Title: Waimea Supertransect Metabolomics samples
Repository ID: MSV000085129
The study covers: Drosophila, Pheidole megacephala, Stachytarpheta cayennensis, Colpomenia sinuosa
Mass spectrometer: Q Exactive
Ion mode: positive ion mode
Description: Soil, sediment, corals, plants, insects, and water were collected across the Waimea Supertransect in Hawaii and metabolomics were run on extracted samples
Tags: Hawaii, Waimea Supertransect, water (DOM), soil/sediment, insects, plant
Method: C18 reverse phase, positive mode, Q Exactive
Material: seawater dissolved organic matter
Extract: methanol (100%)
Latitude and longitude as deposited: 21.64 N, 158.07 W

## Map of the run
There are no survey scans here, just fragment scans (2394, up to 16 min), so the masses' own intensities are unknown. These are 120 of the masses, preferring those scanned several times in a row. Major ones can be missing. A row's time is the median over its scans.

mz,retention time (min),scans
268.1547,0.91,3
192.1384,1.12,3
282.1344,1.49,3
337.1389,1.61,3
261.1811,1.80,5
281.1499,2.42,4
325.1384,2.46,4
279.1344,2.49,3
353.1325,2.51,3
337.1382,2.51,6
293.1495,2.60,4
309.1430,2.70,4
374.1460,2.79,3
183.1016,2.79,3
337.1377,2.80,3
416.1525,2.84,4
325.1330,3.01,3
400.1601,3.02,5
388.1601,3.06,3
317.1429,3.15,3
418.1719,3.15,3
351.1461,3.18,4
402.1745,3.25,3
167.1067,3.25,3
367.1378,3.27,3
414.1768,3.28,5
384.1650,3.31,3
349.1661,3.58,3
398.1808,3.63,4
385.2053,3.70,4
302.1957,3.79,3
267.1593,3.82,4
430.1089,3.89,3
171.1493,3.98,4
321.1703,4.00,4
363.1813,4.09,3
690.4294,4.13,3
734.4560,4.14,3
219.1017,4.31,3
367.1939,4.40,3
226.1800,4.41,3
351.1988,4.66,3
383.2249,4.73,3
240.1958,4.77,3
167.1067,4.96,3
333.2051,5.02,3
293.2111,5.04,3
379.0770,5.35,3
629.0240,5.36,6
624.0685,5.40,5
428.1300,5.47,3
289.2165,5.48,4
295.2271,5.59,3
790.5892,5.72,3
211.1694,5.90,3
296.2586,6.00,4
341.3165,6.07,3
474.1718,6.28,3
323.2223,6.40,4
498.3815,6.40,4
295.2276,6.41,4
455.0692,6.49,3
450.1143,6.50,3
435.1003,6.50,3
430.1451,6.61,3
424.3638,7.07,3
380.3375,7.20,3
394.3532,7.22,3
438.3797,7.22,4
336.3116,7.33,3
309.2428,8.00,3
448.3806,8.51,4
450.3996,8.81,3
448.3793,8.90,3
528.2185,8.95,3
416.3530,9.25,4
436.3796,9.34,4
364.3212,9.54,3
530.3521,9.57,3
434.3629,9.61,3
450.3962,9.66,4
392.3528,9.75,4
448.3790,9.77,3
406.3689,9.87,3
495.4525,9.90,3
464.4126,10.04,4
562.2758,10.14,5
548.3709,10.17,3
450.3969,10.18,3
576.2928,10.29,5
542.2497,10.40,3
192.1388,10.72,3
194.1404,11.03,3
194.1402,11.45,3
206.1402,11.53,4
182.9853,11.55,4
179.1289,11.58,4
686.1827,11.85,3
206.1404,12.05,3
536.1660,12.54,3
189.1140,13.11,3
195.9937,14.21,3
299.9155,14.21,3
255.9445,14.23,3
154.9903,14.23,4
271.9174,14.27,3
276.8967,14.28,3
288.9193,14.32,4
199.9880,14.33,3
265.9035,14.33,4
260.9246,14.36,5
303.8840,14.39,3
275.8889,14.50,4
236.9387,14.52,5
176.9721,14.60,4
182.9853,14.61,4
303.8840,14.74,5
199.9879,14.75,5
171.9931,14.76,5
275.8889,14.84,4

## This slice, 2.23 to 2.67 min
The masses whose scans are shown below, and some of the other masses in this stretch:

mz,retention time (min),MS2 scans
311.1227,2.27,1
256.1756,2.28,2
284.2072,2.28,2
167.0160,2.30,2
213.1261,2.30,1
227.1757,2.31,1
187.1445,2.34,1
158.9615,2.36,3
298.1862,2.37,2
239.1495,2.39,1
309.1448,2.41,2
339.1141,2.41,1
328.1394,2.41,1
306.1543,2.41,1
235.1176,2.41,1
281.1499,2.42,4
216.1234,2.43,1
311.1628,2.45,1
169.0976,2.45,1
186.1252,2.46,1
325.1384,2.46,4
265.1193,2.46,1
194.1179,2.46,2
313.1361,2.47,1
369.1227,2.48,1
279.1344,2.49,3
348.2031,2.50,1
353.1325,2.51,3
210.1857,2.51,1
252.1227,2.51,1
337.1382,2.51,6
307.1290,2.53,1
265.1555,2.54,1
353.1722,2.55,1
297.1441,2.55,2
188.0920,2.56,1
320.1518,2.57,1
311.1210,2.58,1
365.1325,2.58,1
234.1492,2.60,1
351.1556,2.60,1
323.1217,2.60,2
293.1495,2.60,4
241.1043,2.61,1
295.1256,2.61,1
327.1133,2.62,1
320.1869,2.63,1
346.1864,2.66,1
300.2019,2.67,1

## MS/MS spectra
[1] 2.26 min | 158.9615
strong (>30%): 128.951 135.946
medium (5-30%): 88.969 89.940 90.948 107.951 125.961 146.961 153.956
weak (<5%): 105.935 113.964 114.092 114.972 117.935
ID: Reads as salt cluster ion. Estimated probability 0.80.

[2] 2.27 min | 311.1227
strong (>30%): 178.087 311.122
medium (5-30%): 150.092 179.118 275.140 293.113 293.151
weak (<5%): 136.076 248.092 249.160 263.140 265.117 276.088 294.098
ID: Losses from the precursor: H2O to 293.113. Small ions: 150.092 C9H12NO+.

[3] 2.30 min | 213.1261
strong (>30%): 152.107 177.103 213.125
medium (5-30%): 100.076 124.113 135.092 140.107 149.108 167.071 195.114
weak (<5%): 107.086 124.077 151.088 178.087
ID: Small ions: 149.108 C9H13N2+, 124.113 C8H14N+.

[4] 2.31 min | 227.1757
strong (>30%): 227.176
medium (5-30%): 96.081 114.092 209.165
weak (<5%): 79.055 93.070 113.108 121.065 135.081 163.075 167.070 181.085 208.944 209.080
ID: Peaks explained: 209.165 C12H21N2O+, 114.092 C6H12NO+, 113.108 C6H13N2+, 96.081 C6H10N+. Composition C12H23N2O2+; not identified further. Estimated probability 1.00.

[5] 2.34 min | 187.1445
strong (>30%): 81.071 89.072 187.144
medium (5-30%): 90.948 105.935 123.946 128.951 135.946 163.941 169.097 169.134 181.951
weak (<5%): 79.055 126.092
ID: Likely formula C9H18N2O2 ([M+H]+, ion C9H19N2O2+). Estimated probability 0.85.

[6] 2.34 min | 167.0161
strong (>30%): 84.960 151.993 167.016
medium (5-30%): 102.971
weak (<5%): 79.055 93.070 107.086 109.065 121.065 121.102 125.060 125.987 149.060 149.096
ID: No annotation.

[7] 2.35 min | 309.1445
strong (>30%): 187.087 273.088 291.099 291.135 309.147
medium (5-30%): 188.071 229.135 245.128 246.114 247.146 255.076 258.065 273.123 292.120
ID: Assigned ions: 291.135 C15H19N2O4+, 246.114 C14H16NO3+, 187.087 C11H11N2O+. Composition C15H21N2O5+; not identified further.

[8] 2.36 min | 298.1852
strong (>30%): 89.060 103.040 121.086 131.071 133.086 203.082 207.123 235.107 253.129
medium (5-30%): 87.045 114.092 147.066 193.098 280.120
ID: Tentative composition C12H28NO7+. This scan alone may not settle the call. Estimated probability 0.89.

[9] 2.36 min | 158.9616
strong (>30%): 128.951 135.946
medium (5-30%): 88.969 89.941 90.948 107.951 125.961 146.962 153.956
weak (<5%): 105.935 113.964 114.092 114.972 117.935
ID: Reads as salt cluster ion. Estimated probability 0.80.

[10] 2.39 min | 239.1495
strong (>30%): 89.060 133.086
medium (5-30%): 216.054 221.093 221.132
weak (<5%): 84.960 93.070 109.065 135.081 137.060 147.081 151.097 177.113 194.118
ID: Assigned ions: 133.086 C6H13O3+, 89.060 C4H9O2+. Composition C10H23O6+; not identified further. May be an in-source fragment. Estimated probability 0.98.

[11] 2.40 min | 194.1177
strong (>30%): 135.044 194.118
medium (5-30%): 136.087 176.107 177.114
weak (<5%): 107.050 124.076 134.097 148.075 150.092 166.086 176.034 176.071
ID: Likely formula C11H15NO2 ([M+H]+, ion C11H16NO2+). This scan alone may not settle the call. Estimated probability 0.89.

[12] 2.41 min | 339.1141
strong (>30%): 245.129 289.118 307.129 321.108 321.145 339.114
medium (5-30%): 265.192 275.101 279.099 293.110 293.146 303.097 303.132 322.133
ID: Losses from the precursor: CH2O2 to 293.110.

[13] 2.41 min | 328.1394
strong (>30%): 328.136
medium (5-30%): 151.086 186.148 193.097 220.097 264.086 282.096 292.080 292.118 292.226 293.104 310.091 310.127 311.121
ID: Losses from the precursor: H2O + NH3 to 293.104.

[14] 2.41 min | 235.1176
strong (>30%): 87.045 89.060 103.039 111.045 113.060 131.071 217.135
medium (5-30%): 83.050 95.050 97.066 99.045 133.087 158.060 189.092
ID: Composition C10H19O6+; not identified further. May be an in-source fragment. Estimated probability 0.97.

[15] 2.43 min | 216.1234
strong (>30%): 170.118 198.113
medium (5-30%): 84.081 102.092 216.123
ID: Likely formula C10H17NO4 ([M+H]+, ion C10H18NO4+). Estimated probability 0.92.

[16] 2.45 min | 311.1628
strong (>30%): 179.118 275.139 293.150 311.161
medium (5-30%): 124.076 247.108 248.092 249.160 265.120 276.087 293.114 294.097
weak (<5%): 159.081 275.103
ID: Small ions: 124.076 C7H10NO+.

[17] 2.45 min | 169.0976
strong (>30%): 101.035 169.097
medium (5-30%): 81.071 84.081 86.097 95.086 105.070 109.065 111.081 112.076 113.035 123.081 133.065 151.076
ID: Likely formula C8H12N2O2 ([M+H]+, ion C8H13N2O2+). Estimated probability 0.78.

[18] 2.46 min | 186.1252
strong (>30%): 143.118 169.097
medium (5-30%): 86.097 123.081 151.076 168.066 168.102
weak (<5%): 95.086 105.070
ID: Small ions: 86.097 C5H12N+. Commonly read as 86.097 (leucine or isoleucine immonium), though other structures fit.

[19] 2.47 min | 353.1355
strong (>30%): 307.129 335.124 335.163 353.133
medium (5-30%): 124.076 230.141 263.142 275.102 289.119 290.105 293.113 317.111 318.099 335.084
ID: Losses from the precursor: H2O + NH3 to 318.099, CH2O2 + H2O to 289.119. Small ions: 124.076 C7H10NO+.

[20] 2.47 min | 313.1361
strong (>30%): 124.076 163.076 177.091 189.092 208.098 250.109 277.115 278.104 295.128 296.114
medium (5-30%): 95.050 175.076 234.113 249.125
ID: Losses from the precursor: H2O to 295.128, 2 H2O to 277.115. Small ions: 124.076 C7H10NO+, 95.050 C6H7O+.

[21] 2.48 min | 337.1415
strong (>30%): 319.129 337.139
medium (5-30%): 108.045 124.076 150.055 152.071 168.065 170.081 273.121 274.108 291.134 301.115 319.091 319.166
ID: Fragments: 319.129 C16H19N2O5+, 170.081 C8H12NO3+, 152.071 C8H10NO2+. Likely formula C16H20N2O6 ([M+H]+, ion C16H21N2O6+). Estimated probability 0.73.

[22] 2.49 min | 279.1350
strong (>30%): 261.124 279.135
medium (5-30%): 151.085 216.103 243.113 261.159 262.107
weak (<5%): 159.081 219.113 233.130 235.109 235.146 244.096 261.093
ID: Tentative composition C14H19N2O4+. This scan alone may not settle the call. Estimated probability 0.76.

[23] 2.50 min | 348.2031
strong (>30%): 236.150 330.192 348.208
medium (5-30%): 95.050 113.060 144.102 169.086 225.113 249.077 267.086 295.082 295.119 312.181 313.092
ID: Ranked ion formulas (unconfirmed): C16H30NO7+ 0.82. The first would be C16H29NO7 as [M+H]+. Small ions: 113.060 C6H9O2+, 95.050 C6H7O+.

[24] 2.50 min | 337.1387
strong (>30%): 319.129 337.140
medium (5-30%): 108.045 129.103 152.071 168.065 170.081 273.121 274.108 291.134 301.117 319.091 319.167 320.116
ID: Fragments: 319.129 C16H19N2O5+, 291.134 C15H19N2O4+, 274.108 C15H16NO4+, 170.081 C8H12NO3+, 152.071 C8H10NO2+, 108.045 C6H6NO+. Likely formula C16H20N2O6 ([M+H]+, ion C16H21N2O6+). Estimated probability 0.71.

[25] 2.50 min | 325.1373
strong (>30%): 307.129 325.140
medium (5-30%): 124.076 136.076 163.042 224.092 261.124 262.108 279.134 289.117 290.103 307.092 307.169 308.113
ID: Losses from the precursor: NH3 to 308.113, 2 H2O to 289.117. Small ions: 136.076 C8H10NO+, 124.076 C7H10NO+. Commonly read as 136.076 (tyrosine immonium), though other structures fit.

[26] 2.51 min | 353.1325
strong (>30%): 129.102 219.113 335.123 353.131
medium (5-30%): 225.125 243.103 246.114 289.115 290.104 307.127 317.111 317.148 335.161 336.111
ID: Ranked ion formulas (unconfirmed): C14H22N2NaO7+ 0.52; C20H21N2O2S+ 0.47. The first would be C14H22N2O7 as [M+Na]+. Losses from the precursor: H2O to 335.123, CH2O2 to 307.127.

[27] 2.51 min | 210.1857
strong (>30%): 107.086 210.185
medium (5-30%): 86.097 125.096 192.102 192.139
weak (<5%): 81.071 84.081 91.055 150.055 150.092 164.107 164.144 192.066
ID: Tentative composition C13H24NO+. Estimated probability 0.58.
Structure candidates, most likely first:
2-piperidin-1-ylbicyclo[3.2.1]octan-8-ol, OC1C2CCC1C(N1CCCCC1)CC2 as [M+H]+ 0.18
2-(1-methylpyrrolidin-1-ium-1-yl)bicyclo[3.2.1]octan-8-ol, C[N+]1(C2CCC3CCC2C3O)CCCC1 as [M]+ 0.03
other 0.79

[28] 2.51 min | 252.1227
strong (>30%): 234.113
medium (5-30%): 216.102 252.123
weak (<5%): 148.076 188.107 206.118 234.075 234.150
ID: Composition C13H18NO4+; not identified further. Estimated probability 1.00.

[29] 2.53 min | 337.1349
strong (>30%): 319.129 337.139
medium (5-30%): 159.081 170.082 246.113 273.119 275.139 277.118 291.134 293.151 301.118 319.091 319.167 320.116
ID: Losses from the precursor: CH2O2 + H2O to 273.119. Small ions: 170.082 C8H12NO3+.

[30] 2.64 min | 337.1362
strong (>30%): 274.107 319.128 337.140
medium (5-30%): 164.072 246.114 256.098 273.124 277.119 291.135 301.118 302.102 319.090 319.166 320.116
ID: No confident match or formula.

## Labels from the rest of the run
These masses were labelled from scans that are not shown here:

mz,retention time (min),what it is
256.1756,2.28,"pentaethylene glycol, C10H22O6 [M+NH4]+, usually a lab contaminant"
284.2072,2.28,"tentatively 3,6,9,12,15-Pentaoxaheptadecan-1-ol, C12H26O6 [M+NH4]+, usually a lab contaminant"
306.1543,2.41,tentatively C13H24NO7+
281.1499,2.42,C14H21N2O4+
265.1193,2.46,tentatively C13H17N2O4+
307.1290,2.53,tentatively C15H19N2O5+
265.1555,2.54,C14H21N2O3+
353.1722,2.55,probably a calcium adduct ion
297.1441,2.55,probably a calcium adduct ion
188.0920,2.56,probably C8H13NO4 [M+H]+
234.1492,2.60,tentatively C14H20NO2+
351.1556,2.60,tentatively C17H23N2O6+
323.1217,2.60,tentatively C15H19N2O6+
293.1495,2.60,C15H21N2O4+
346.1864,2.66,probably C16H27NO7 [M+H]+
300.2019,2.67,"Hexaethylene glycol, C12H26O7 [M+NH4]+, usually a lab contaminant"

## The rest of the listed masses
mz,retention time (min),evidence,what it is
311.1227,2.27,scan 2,unknown
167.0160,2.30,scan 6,unknown
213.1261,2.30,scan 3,unknown
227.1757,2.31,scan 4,C12H23N2O2+
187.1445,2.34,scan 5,probably C9H18N2O2 [M+H]+
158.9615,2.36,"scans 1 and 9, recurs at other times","probably a salt cluster ion (perhaps background, or a peak's tail)"
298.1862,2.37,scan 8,tentatively C12H28NO7+
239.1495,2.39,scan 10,C10H23O6+
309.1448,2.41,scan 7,probably C15H21N2O5+
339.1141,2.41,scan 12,unknown
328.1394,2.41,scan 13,unknown
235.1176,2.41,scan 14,C10H19O6+
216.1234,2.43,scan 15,probably C10H17NO4 [M+H]+
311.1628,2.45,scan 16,unknown
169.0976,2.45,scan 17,probably C8H12N2O2 [M+H]+
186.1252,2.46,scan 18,unknown
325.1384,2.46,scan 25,unknown
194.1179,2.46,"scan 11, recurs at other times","probably C11H15NO2 [M+H]+ (perhaps background, or a peak's tail)"
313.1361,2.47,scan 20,unknown
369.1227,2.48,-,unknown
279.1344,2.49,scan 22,tentatively C14H19N2O4+
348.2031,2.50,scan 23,unknown
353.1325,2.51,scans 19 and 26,unknown
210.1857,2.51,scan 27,tentatively C13H24NO+
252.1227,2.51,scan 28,C13H18NO4+
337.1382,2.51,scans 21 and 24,probably C16H20N2O6 [M+H]+
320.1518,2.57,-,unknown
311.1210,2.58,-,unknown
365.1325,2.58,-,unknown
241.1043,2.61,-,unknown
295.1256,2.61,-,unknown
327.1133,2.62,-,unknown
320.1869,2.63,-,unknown